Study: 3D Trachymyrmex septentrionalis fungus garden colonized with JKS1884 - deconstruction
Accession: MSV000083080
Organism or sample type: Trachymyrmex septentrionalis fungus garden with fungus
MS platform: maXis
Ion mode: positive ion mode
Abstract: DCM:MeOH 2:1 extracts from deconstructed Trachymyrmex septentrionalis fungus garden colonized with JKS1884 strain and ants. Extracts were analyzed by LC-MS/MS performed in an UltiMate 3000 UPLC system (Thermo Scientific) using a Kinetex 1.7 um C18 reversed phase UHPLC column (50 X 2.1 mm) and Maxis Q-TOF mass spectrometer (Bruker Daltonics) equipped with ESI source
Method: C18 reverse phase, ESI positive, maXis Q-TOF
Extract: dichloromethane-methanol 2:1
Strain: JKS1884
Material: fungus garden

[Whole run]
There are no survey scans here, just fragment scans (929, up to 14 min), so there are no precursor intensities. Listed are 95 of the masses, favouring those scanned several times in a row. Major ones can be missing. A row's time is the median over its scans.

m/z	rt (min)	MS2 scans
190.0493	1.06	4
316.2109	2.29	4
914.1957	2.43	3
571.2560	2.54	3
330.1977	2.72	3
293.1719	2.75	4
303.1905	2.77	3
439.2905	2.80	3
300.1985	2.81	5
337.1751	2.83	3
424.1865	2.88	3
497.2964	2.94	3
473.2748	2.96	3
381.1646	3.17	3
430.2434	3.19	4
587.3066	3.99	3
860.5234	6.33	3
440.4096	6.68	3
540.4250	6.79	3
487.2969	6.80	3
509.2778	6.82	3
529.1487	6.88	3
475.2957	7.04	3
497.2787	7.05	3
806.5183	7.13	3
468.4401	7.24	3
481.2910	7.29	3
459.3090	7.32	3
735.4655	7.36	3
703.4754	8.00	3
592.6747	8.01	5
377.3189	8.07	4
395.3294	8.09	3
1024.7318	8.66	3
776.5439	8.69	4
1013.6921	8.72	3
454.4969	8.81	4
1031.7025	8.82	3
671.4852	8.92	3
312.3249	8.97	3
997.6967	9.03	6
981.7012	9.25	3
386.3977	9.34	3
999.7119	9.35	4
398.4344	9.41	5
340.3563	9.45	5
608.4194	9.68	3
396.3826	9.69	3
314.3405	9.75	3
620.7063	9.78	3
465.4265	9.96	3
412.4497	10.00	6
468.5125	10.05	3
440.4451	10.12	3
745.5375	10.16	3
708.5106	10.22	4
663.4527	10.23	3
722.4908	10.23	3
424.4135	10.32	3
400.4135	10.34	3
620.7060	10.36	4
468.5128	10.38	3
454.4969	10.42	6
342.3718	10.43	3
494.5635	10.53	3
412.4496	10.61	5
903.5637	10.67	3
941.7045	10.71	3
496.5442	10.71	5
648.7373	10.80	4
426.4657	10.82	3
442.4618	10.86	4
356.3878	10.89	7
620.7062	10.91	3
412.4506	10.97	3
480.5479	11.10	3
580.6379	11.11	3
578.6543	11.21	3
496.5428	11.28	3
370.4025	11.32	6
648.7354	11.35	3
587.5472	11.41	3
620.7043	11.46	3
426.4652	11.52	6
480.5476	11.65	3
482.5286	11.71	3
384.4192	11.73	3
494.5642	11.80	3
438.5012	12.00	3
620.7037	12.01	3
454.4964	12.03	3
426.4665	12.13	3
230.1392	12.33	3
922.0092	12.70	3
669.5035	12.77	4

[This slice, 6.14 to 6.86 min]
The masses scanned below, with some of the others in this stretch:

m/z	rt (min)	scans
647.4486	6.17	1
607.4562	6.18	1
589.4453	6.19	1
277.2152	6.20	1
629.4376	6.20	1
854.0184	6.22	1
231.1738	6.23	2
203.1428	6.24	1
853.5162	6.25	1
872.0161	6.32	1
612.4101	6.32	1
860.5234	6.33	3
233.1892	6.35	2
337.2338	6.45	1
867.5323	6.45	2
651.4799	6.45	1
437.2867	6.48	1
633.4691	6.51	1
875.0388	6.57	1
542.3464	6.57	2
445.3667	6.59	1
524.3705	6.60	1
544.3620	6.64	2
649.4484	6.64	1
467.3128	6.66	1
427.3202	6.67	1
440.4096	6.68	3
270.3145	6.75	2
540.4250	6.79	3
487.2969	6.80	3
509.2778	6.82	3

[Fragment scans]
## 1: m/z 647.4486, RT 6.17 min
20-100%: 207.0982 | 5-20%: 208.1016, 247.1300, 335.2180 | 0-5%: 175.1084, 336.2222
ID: Ion formula probably C36H64NaO8+.
Annotated peaks: 207.0982: C10H16NaO3+; 247.1300: C13H20NaO3+; 335.2180: C18H32NaO4+

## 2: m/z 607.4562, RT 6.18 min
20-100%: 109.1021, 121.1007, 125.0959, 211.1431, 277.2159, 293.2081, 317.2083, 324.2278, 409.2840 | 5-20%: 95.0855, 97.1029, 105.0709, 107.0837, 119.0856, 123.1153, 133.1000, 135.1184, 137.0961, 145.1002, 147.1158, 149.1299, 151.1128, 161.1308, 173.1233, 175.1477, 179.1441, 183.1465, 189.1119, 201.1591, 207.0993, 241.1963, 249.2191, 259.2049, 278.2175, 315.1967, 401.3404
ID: Ion formula C36H63O7+; adduct and structure open. This ion alone may not settle the call.

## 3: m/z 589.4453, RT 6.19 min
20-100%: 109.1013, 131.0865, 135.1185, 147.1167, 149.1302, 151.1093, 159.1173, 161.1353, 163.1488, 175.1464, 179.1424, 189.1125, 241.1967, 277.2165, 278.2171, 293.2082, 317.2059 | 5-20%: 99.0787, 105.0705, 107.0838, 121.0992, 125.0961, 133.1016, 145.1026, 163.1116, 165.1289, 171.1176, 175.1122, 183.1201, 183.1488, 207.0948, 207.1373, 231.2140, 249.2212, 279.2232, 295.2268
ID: Ion formula C36H61O6+; adduct and structure open. A better scan would help confirm this.

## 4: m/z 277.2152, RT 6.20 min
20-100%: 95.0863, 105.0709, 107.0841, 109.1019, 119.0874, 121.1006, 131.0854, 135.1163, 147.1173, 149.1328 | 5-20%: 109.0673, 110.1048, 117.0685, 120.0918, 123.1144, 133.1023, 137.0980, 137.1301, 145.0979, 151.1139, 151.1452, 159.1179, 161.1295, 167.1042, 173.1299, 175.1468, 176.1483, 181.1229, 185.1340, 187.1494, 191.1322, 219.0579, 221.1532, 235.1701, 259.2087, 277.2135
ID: Ion formula C18H29O2+; adduct and structure open. A better scan would help confirm this.

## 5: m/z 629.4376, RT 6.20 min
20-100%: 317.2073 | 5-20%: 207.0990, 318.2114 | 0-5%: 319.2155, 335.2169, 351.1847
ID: Ion formula probably C36H62NaO7+. This ion alone may not settle the call.
Annotated peaks: 207.0990: C10H16NaO3+; 317.2073: C18H30NaO3+

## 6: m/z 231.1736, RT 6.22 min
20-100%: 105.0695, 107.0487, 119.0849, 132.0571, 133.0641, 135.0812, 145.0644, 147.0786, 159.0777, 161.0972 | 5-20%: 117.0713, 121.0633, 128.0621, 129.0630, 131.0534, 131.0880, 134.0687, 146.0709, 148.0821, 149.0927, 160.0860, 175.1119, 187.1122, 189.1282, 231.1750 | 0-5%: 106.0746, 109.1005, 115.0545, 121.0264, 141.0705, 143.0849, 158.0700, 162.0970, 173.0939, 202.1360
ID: Ion formula probably C16H23O+.
Annotated peaks: 105.0695: C8H9+ (C8H14O lost); 107.0487: C7H7O+ (C9H16 lost); 109.1005: C8H13+ (C8H10O lost); 115.0545: C9H7+ (C7H16O lost); 119.0849: C9H11+ (C7H12O lost); 132.0571: C9H8O+•; 133.0641: C9H9O+ (C7H14 lost); 143.0849: C11H11+ (C5H12O lost); 145.0644: C10H9O+ (C6H14 lost); 175.1119: C12H15O+ (C4H8 lost); 187.1122: C13H15O+ (C3H8 lost); 231.1750: C16H23O+ (precursor)

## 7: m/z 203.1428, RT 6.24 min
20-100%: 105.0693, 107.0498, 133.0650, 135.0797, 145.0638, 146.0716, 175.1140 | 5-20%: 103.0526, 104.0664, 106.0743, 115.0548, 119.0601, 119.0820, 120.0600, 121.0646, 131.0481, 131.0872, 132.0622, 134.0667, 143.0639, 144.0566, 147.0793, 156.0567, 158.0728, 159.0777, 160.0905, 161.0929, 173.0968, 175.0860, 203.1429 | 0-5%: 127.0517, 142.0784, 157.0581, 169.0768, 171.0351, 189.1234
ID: Ion formula C14H19O+; adduct and structure open. May be an in-source fragment.
Annotated peaks: 105.0693: C8H9+ (C6H10O lost); 107.0498: C7H7O+ (C7H12 lost); 115.0548: C9H7+ (C5H12O lost); 121.0646: C8H9O+ (C6H10 lost); 131.0481: C9H7O+ (C5H12 lost); 133.0650: C9H9O+ (C5H10 lost); 135.0797: C9H11O+ (C5H8 lost); 145.0638: C10H9O+ (C4H10 lost); 146.0716: C10H10O+•; 147.0793: C10H11O+ (C4H8 lost); 203.1429: C14H19O+ (precursor)

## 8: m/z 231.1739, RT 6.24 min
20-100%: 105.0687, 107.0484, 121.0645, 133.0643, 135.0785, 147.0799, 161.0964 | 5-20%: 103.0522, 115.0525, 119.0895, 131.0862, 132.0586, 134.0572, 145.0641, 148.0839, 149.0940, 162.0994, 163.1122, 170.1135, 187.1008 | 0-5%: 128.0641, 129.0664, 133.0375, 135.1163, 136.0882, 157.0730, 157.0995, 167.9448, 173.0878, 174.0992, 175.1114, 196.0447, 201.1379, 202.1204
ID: Ion formula probably C16H23O+.
Annotated peaks: 105.0687: C8H9+ (C8H14O lost); 107.0484: C7H7O+ (C9H16 lost); 121.0645: C8H9O+ (C8H14 lost); 131.0862: C10H11+ (C6H12O lost); 133.0643: C9H9O+ (C7H14 lost); 135.1163: C10H15+ (C6H8O lost); 145.0641: C10H9O+ (C6H14 lost); 147.0799: C10H11O+ (C6H12 lost); 161.0964: C11H13O+ (C5H10 lost); 163.1122: C11H15O+ (C5H8 lost); 175.1114: C12H15O+ (C4H8 lost)

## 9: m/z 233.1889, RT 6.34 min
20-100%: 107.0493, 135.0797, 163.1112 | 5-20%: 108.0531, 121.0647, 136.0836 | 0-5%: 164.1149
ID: Ion formula C16H25O+; adduct and structure open.
Annotated peaks: 107.0493: C7H7O+ (C9H18 lost); 121.0647: C8H9O+ (C8H16 lost); 135.0797: C9H11O+ (C7H14 lost); 163.1112: C11H15O+ (C5H10 lost)

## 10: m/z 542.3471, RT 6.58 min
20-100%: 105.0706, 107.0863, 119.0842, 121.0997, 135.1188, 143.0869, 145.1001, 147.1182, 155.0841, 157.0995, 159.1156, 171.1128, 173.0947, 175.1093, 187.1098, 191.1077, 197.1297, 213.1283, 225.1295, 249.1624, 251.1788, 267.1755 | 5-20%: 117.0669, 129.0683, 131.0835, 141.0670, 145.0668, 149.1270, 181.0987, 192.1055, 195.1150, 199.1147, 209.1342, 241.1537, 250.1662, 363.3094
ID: Ion formula probably C32H48NO6+. A better scan would help confirm this.

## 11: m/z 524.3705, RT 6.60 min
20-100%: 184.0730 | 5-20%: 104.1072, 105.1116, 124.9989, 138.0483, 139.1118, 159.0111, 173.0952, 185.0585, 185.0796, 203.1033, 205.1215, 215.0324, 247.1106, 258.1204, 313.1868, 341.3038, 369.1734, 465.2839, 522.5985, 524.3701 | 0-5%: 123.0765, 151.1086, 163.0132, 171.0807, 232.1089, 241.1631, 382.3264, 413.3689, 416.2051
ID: LPC 18:0, C26H54NO7P, [M+H]+; lysophosphatidylcholine by its class-specific fragments. Branching and the place of the chain on the backbone are not determined.
Annotated peaks: 104.1072: C5H14NO+; 124.9989: C2H6O4P+; 139.1118: C9H15O+; 171.0807: C12H11O+; 173.0952: C12H13O+; 184.0730: C5H15NO4P+; 185.0585: C12H9O2+; 185.0796: C9H13O4+; 205.1215: C13H17O2+; 232.1089: C10H19NO3P+; 341.3038: C21H41O3+ (C5H14NO4P lost); 524.3701: C26H55NO7P+ (precursor)

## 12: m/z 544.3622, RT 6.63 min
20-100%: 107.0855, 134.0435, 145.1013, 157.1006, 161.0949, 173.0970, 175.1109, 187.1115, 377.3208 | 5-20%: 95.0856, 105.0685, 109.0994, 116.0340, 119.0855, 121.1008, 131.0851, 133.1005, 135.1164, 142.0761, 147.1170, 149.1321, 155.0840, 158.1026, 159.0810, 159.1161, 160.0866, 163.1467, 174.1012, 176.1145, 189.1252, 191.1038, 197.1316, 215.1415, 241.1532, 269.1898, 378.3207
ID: Ion formula probably C32H50NO6+.
Annotated peaks: 95.0856: C7H11+; 107.0855: C8H11+; 116.0340: C4H6NO3+; 119.0855: C9H11+; 121.1008: C9H13+; 131.0851: C10H11+; 133.1005: C10H13+; 134.0435: C4H8NO4+; 135.1164: C10H15+; 145.1013: C11H13+; 147.1170: C11H15+; 149.1321: C11H17+; 157.1006: C12H13+; 159.0810: C11H11O+; 159.1161: C12H15+; 161.0949: C11H13O+; 175.1109: C12H15O+; 187.1115: C13H15O+; 197.1316: C15H17+; 215.1415: C15H19O+; 269.1898: C19H25O+; 377.3208: C28H41+ (C4H9NO6 lost); 378.3207: C20H44NO5+ (C12H6O lost)

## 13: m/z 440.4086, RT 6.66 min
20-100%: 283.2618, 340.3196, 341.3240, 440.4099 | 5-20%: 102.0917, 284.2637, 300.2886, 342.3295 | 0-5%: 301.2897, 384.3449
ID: C27H54NO3+; most likely C27H53NO3 as [M+H]+. No structure assigned. Class: Fatty Acyls.
Annotated peaks: 102.0917: C5H12NO+; 283.2618: C18H35O2+ (C9H19NO lost); 300.2886: C18H38NO2+ (C9H16O lost); 340.3196: C21H42NO2+ (C6H12O lost); 384.3449: C23H46NO3+ (C4H8 lost); 440.4099: C27H54NO3+ (precursor)
Ranked candidates for C27H53NO3 [M+H]+: CCCCCCCCCCCCCCCC(=O)OCCN1C(C)(C)CC(O)CC1(C)C (in silico) 0.21; something else 0.79

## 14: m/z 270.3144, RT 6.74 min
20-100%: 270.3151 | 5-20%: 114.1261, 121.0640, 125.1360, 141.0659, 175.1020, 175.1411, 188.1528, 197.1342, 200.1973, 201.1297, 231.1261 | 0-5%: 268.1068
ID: Ion formula probably C18H40N+.

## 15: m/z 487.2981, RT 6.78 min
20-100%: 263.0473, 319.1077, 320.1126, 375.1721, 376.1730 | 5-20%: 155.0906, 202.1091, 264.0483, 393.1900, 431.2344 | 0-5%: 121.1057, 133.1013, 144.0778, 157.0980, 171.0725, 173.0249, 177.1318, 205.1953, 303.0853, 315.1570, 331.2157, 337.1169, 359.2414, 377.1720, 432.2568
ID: Tentatively CC(C)(C)c1cc2c(c(C(C)(C)C)c1)OP(=O)(O)Oc1c(cc(C(C)(C)C)cc1C(C)(C)C)C2 (C29H43O4P, [M+H]+).
Annotated peaks: 319.1077: C17H20O4P+ (C12H24 lost); 375.1721: C21H28O4P+ (C8H16 lost); 431.2344: C25H36O4P+ (C4H8 lost)
Ranked candidates for C29H43O4P [M+H]+: CC(C)(C)c1cc2c(c(C(C)(C)C)c1)OP(=O)(O)Oc1c(cc(C(C)(C)C)cc1C(C)(C)C)C2 0.56; something else 0.44

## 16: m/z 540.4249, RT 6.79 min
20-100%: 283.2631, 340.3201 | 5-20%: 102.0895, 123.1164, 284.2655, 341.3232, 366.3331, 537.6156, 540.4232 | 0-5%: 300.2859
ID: C31H58NO6+; most likely C31H57NO6 as [M+H]+. No structure assigned.
Annotated peaks: 123.1164: C9H15+; 283.2631: C18H35O2+; 340.3201: C21H42NO2+; 540.4232: C31H58NO6+ (precursor)
Ranked candidates for C31H57NO6 [M+H]+: CCCCCCCCCCCCCCCC(=O)OCCN1C(C)(C)CC(OC(=O)CCC(=O)O)CC1(C)C (in silico) 0.23; something else 0.77

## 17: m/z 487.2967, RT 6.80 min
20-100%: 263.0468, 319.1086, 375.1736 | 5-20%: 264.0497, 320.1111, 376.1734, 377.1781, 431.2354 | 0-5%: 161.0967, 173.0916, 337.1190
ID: C29H44O4P+; most likely C29H43O4P as [M+H]+. No structure assigned. A better scan would help confirm this.
Annotated peaks: 263.0468: C13H12O4P+; 319.1086: C17H20O4P+ (C12H24 lost); 431.2354: C25H36O4P+ (C4H8 lost)
Ranked candidates for C29H43O4P [M+H]+: CC(C)(C)c1cc2c(c(C(C)(C)C)c1)OP(=O)(O)Oc1c(cc(C(C)(C)C)cc1C(C)(C)C)C2 0.17; something else 0.83

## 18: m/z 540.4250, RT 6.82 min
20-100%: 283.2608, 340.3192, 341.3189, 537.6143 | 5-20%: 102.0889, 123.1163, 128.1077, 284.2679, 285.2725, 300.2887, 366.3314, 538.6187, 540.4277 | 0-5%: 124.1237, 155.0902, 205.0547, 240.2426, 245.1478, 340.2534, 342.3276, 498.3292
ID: Ion formula probably C31H58NO6+. A better scan would help confirm this.

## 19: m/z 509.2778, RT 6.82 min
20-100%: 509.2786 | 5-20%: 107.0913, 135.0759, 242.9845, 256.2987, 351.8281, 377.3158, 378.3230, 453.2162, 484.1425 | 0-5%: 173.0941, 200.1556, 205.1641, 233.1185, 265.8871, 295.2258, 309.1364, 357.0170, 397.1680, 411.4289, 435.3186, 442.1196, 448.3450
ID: Elutes with scan 15, and the two masses fit one molecule, C29H43O4P, as [M+H]+ there and [M+Na]+ here. The ion is then C29H43NaO4P+.

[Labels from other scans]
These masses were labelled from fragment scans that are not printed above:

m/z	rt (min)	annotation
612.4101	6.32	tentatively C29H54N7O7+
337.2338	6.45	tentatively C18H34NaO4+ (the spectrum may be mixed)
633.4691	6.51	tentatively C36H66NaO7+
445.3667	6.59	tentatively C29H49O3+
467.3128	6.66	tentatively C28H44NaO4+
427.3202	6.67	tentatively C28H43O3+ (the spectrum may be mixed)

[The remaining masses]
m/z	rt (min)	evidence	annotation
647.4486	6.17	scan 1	tentatively C36H64NaO8+
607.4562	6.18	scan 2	probably C36H63O7+
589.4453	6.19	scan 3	probably C36H61O6+
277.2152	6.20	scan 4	probably C18H29O2+
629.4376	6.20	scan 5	tentatively C36H62NaO7+
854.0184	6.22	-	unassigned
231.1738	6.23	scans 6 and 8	tentatively C16H23O+
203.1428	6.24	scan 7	probably C14H19O+
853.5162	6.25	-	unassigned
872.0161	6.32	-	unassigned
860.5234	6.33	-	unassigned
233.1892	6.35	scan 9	C16H25O+
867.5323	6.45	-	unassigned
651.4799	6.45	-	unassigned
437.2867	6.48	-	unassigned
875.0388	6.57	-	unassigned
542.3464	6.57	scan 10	tentatively C32H48NO6+
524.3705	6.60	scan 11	LPC 18:0, C26H54NO7P [M+H]+
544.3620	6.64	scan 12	tentatively C32H50NO6+
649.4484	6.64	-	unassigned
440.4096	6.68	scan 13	probably C27H53NO3 [M+H]+
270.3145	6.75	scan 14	tentatively C18H40N+
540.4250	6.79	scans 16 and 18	probably C31H57NO6 [M+H]+
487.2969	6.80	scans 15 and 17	tentatively CC(C)(C)c1cc2c(c(C(C)(C)C)c1)OP(=O)(O)Oc1c(cc(C(C)(C)C)cc1C(C)(C)C)C2, C29H43O4P [M+H]+, usually a lab contaminant
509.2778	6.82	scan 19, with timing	probably [M+Na]+ of the molecule that gives 487.2969 (C29H43O4P), usually a lab contaminant

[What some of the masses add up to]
- At 6.80 min, 2 masses probably come from one molecule, tentatively CC(C)(C)c1cc2c(c(C(C)(C)C)c1)OP(=O)(O)Oc1c(cc(C(C)(C)C)cc1C(C)(C)C)C2 (C29H43O4P), usually a lab contaminant: 487.2969 [M+H]+ and 509.2778 [M+Na]+.